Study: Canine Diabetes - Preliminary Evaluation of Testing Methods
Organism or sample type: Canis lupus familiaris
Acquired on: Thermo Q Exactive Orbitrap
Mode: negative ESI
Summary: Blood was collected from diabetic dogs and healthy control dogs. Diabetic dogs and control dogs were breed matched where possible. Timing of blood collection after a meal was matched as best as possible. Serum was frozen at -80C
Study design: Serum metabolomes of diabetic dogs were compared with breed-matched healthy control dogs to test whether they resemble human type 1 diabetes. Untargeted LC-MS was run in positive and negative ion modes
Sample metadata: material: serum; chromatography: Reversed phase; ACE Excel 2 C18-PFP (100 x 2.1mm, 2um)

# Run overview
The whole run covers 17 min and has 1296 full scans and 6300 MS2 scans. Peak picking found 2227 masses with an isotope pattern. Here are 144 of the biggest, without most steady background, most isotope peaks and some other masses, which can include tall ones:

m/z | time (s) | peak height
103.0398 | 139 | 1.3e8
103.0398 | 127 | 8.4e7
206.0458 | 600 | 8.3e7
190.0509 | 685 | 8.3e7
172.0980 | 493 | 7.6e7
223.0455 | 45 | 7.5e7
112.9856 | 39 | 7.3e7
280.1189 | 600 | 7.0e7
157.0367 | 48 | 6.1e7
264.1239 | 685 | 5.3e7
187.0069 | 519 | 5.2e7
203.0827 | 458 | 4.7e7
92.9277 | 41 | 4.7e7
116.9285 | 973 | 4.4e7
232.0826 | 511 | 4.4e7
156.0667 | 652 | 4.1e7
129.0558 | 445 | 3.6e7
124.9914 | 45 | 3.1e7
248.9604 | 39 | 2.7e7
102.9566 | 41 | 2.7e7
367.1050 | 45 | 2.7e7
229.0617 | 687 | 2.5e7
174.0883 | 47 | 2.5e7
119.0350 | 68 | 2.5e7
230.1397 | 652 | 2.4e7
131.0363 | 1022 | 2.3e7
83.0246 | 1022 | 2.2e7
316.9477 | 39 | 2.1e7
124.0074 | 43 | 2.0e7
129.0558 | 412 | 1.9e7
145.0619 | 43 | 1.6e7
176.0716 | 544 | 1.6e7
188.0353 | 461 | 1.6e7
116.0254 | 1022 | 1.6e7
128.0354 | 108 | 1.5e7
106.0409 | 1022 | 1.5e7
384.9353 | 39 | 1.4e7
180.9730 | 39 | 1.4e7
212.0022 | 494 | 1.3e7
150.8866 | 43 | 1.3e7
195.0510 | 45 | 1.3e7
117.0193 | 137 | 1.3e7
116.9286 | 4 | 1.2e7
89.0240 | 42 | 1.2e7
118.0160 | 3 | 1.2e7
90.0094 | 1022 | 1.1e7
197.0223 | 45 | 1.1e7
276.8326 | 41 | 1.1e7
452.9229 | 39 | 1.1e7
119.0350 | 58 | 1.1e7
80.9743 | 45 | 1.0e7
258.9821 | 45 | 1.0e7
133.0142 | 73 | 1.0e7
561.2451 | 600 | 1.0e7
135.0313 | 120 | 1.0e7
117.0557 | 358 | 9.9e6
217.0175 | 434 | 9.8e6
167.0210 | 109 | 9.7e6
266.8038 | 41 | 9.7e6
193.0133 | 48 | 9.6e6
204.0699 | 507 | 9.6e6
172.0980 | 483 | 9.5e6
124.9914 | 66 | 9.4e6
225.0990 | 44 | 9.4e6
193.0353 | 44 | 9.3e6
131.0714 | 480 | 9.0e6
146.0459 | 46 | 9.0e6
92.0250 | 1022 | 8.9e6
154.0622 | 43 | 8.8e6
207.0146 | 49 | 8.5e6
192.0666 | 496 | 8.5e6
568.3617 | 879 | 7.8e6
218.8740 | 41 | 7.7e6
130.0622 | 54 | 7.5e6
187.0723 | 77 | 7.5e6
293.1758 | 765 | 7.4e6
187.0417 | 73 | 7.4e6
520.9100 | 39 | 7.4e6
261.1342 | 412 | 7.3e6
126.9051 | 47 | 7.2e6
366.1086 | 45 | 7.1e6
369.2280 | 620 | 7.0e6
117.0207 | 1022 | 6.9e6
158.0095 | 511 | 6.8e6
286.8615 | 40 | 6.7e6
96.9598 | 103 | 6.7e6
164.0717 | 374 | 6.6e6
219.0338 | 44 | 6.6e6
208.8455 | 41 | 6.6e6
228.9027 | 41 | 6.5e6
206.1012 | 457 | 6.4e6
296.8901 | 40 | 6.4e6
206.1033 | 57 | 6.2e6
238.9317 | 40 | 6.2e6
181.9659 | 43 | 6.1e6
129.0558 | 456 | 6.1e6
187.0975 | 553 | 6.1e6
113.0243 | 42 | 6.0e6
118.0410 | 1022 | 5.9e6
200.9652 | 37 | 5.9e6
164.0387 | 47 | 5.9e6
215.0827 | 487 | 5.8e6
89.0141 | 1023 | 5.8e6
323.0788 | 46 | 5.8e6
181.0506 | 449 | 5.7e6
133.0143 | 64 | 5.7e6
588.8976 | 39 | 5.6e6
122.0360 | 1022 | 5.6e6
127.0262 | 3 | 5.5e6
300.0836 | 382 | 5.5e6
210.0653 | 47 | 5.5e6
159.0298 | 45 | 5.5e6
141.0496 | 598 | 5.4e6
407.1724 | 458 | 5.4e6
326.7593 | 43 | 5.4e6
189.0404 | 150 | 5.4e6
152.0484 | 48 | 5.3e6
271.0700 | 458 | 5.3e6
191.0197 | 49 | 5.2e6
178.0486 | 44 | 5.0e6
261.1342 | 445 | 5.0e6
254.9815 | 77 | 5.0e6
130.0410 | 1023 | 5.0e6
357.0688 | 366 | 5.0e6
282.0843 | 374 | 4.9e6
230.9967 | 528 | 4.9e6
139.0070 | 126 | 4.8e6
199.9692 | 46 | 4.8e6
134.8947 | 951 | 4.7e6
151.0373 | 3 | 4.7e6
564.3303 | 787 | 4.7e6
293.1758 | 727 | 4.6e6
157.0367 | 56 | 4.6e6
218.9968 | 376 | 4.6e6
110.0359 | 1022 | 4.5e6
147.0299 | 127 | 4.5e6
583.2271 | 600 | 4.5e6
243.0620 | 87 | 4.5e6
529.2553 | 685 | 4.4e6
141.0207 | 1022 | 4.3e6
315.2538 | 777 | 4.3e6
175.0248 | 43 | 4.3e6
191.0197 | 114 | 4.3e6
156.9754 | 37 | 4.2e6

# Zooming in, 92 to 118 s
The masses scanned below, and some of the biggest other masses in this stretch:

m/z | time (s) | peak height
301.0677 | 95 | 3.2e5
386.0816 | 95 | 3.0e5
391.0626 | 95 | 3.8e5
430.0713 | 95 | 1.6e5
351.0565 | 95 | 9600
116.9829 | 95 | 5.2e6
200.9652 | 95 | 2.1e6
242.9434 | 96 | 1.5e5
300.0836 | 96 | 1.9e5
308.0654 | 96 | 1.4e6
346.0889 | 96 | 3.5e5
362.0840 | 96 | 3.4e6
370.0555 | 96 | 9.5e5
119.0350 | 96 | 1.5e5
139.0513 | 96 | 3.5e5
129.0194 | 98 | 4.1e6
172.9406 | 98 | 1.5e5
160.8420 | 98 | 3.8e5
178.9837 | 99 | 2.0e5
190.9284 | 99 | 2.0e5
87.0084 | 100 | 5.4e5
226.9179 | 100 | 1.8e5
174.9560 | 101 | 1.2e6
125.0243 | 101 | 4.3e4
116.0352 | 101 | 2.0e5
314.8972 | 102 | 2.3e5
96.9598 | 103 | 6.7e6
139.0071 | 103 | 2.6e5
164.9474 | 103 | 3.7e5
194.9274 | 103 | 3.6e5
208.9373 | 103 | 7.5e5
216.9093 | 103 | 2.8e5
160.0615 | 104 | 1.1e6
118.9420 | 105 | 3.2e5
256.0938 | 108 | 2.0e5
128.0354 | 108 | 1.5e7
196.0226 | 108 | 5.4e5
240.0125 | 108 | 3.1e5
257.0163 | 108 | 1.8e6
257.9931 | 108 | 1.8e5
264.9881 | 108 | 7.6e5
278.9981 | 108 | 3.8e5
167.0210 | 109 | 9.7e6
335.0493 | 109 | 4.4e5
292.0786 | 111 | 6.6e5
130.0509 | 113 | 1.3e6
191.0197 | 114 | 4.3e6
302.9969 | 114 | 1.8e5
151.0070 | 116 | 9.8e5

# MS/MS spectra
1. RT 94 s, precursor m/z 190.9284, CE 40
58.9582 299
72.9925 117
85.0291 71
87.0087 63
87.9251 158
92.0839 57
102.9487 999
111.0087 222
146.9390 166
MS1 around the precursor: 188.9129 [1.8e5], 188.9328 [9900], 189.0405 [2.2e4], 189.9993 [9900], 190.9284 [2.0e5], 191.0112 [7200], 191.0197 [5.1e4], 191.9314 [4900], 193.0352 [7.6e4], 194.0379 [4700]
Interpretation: Likely inorganic or metal-containing ion.

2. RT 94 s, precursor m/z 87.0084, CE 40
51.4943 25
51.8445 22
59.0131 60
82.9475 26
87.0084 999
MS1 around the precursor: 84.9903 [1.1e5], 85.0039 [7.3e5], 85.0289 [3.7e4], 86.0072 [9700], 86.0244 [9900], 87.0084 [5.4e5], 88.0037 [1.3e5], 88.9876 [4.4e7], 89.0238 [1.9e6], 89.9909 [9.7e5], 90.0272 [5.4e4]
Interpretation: The ion is C3H3O3-. Another ion of the same compound would help confirm this.

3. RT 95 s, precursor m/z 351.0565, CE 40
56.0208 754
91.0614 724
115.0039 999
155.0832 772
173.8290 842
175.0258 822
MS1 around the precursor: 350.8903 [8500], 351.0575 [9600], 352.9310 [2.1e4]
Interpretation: Tentative composition C12H15O12-.

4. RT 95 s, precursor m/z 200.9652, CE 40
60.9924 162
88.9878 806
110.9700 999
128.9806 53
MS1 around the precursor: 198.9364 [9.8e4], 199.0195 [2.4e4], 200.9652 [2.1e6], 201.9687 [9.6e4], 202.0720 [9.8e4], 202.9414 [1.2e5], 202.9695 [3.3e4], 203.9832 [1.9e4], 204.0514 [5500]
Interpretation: Likely inorganic or metal-containing ion.

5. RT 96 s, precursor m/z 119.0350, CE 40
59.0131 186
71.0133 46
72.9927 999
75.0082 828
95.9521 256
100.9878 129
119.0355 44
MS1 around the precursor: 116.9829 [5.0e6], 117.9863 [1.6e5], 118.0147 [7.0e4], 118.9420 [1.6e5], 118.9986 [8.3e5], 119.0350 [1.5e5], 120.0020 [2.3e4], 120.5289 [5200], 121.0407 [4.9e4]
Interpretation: The ion is C4H7O4-. Class: Organooxygen compounds.
Annotated peaks: 119.0355 C4H7O4- (precursor); 75.0082 C2H3O3- (loss of C2H4O); 72.9927 C2HO3- (loss of C2H6O); 71.0133 C3H3O2- (loss of CH4O2); 59.0131 C2H3O2- (loss of C2H4O2)

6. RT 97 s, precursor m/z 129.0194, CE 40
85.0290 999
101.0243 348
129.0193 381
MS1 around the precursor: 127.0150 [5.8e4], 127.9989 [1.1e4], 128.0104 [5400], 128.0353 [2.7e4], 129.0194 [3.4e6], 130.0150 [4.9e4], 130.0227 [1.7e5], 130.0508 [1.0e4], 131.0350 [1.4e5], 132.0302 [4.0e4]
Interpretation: C5H5O4-; most likely C5H6O4 as [M-H]-. No structure assigned. This scan alone may not settle the call.
Ranked candidates for C5H6O4 [M-H]-: 38% Citraconic acid, CC(=CC(=O)O)C(=O)O; 6% 2-methyl-3,4-dioxobutanoic acid, CC(C(=O)O)C(=O)C=O; 4% O=C1CCC(C(=O)O)O1; 4% 2,5-dioxopentanoic acid, O=CCCC(=O)C(=O)O; 48% not listed
Annotated peaks: 129.0193 C5H5O4- (precursor); 101.0243 C4H5O3- (loss of CO); 85.0290 C4H5O2- (loss of CO2)

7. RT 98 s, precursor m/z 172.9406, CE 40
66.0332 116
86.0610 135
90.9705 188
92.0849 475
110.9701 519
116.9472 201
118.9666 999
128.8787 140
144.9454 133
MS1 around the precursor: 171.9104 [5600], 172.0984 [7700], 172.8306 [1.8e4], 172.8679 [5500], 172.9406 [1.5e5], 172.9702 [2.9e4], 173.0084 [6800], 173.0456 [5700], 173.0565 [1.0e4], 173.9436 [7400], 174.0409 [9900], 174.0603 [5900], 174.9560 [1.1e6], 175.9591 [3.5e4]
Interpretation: Likely inorganic or metal-containing ion.

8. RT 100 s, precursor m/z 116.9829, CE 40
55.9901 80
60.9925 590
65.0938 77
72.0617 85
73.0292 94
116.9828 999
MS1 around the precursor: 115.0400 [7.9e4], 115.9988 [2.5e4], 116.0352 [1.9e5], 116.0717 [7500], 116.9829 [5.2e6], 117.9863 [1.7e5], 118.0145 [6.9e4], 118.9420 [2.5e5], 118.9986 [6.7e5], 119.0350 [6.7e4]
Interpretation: C3HO5-; most likely C3H2O5 as [M-H]-. No structure assigned. Class: Carboxylic acids and derivatives.
Ranked candidates for C3H2O5 [M-H]-: 32% Mesoxalic acid, O=C(O)C(=O)C(=O)O; 68% not listed
Annotated peaks: 116.9828 C3HO5- (precursor); 60.9925 CHO3- (loss of C2O2)

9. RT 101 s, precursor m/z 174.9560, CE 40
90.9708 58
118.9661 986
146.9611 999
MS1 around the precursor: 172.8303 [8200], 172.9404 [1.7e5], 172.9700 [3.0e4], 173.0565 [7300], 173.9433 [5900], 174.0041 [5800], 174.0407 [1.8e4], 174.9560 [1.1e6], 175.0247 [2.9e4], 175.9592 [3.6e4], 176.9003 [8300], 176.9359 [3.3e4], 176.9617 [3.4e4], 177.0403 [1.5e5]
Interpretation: Probably not a sample metabolite as such: calcium adduct ion, CaC3H3O6-.

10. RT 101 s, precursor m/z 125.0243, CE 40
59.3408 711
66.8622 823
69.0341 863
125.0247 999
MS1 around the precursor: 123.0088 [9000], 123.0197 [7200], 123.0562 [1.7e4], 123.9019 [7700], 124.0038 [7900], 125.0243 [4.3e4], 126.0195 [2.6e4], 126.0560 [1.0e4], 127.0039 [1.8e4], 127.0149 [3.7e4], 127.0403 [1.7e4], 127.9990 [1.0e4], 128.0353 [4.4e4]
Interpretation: The ion is C6H5O3-. Another ion of the same compound would help confirm this.

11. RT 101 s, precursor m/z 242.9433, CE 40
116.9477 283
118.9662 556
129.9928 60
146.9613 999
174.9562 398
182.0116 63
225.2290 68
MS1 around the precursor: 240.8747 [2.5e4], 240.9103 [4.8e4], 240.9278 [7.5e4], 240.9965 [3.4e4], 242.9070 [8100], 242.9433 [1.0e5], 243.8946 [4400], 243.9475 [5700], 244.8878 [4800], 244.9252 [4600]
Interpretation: Likely inorganic or metal-containing ion.

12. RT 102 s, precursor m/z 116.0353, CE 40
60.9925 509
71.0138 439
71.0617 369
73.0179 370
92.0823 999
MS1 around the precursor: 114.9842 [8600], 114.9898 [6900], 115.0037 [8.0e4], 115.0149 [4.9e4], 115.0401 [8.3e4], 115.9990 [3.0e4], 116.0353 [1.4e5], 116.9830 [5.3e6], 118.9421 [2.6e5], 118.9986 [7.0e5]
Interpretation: C4H6NO3-; most likely C4H7NO3 as [M-H]-. No structure assigned. Some main peaks are unassigned, so the spectrum may be mixed.

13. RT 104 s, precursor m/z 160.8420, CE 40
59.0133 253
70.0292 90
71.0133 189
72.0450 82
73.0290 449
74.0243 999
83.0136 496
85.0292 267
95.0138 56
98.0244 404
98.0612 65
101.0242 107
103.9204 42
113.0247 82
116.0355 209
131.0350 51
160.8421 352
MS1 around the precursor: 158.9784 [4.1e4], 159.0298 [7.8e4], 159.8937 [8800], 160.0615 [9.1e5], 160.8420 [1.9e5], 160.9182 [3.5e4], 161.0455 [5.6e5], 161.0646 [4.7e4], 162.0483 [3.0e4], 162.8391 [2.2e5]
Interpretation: Unknown. The spectrum may be mixed.

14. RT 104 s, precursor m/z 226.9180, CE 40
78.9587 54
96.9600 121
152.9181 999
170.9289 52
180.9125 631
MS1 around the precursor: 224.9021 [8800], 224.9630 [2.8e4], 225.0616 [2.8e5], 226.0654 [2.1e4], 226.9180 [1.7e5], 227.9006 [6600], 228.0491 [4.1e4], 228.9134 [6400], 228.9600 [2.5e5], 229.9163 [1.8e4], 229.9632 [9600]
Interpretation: Likely inorganic or metal-containing ion.

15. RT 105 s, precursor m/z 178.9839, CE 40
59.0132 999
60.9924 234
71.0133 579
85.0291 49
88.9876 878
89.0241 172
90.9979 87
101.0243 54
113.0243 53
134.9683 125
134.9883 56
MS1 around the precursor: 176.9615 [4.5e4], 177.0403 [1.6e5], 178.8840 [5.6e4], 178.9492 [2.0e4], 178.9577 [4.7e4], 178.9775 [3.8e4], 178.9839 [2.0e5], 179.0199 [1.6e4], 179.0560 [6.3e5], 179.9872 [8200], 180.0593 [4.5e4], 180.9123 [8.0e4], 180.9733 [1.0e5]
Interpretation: The ion at 88.9876 would be the monomer if this is a proton-bound dimer. The spectrum may be mixed.

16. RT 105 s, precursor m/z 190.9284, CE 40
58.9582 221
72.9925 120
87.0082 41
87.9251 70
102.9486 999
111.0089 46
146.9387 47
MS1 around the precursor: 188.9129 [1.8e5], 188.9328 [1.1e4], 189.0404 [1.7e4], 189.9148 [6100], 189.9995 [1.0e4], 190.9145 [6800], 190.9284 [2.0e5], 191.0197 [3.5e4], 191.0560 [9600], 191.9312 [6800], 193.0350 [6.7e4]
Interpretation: Likely inorganic or metal-containing ion.

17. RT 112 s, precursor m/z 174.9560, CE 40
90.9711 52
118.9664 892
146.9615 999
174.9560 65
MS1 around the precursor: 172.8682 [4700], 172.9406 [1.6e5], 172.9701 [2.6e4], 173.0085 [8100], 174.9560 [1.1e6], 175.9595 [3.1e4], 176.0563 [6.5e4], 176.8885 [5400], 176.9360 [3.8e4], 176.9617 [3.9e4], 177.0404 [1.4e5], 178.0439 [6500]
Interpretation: Probably not a sample metabolite as such: calcium adduct ion, CaC3H3O6-.

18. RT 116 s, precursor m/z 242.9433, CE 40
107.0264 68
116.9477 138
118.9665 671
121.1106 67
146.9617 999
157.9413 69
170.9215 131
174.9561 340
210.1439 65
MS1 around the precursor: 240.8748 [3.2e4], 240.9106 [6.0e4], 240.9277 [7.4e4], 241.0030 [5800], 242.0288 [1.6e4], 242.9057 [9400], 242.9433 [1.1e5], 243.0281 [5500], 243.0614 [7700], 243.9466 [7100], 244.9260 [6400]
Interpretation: Likely inorganic or metal-containing ion.

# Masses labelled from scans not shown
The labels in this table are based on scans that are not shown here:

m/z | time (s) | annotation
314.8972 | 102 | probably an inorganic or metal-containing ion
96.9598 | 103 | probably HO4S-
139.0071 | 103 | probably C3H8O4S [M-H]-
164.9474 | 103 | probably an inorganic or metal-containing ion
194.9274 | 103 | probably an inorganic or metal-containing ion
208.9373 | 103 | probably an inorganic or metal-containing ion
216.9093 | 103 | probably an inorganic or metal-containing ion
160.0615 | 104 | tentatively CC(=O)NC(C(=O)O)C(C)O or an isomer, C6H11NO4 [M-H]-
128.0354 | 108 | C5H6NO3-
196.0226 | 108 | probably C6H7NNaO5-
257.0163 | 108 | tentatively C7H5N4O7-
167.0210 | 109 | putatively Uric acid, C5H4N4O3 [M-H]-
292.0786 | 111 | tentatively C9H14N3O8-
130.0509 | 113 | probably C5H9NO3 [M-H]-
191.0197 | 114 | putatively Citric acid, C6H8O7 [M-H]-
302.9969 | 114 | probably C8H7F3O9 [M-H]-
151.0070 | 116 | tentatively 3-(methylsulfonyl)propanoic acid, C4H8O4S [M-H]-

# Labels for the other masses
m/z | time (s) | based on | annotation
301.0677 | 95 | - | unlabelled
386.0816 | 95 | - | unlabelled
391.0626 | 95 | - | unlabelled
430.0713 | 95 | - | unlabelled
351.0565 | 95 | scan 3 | tentatively C12H15O12-
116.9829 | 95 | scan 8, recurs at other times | probably C3H2O5 [M-H]- (perhaps background, or a peak's tail)
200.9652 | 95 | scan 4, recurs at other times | probably an inorganic or metal-containing ion (perhaps background, or a peak's tail)
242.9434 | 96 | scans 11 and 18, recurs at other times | probably an inorganic or metal-containing ion (perhaps background, or a peak's tail)
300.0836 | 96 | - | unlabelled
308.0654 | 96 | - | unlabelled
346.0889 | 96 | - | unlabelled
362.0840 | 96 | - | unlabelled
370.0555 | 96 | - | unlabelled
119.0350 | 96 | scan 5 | C4H7O4-
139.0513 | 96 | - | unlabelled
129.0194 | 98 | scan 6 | probably C5H6O4 [M-H]-
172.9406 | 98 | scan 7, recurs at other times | probably an inorganic or metal-containing ion (perhaps background, or a peak's tail)
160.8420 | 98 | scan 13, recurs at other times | unlabelled (perhaps background, or a peak's tail)
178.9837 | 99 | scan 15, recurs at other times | unlabelled (perhaps background, or a peak's tail)
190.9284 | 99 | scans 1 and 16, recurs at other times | probably an inorganic or metal-containing ion (perhaps background, or a peak's tail)
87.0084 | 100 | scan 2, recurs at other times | probably C3H3O3- (perhaps background, or a peak's tail)
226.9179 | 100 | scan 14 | probably an inorganic or metal-containing ion
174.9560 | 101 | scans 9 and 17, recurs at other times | probably a calcium adduct ion (perhaps background, or a peak's tail)
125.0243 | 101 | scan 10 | probably C6H5O3-
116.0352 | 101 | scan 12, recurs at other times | probably C4H7NO3 [M-H]- (the spectrum may be mixed) (perhaps background, or a peak's tail)
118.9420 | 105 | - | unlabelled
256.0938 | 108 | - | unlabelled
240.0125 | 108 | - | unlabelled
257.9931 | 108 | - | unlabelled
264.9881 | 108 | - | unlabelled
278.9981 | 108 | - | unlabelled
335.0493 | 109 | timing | probably [2M-H]- of the molecule that gives 167.0210 (putatively Uric acid)

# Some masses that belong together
- At 109 s, 2 masses probably come from one molecule, putatively Uric acid (C5H4N4O3): 167.0210 [M-H]- and 335.0493 [2M-H]-.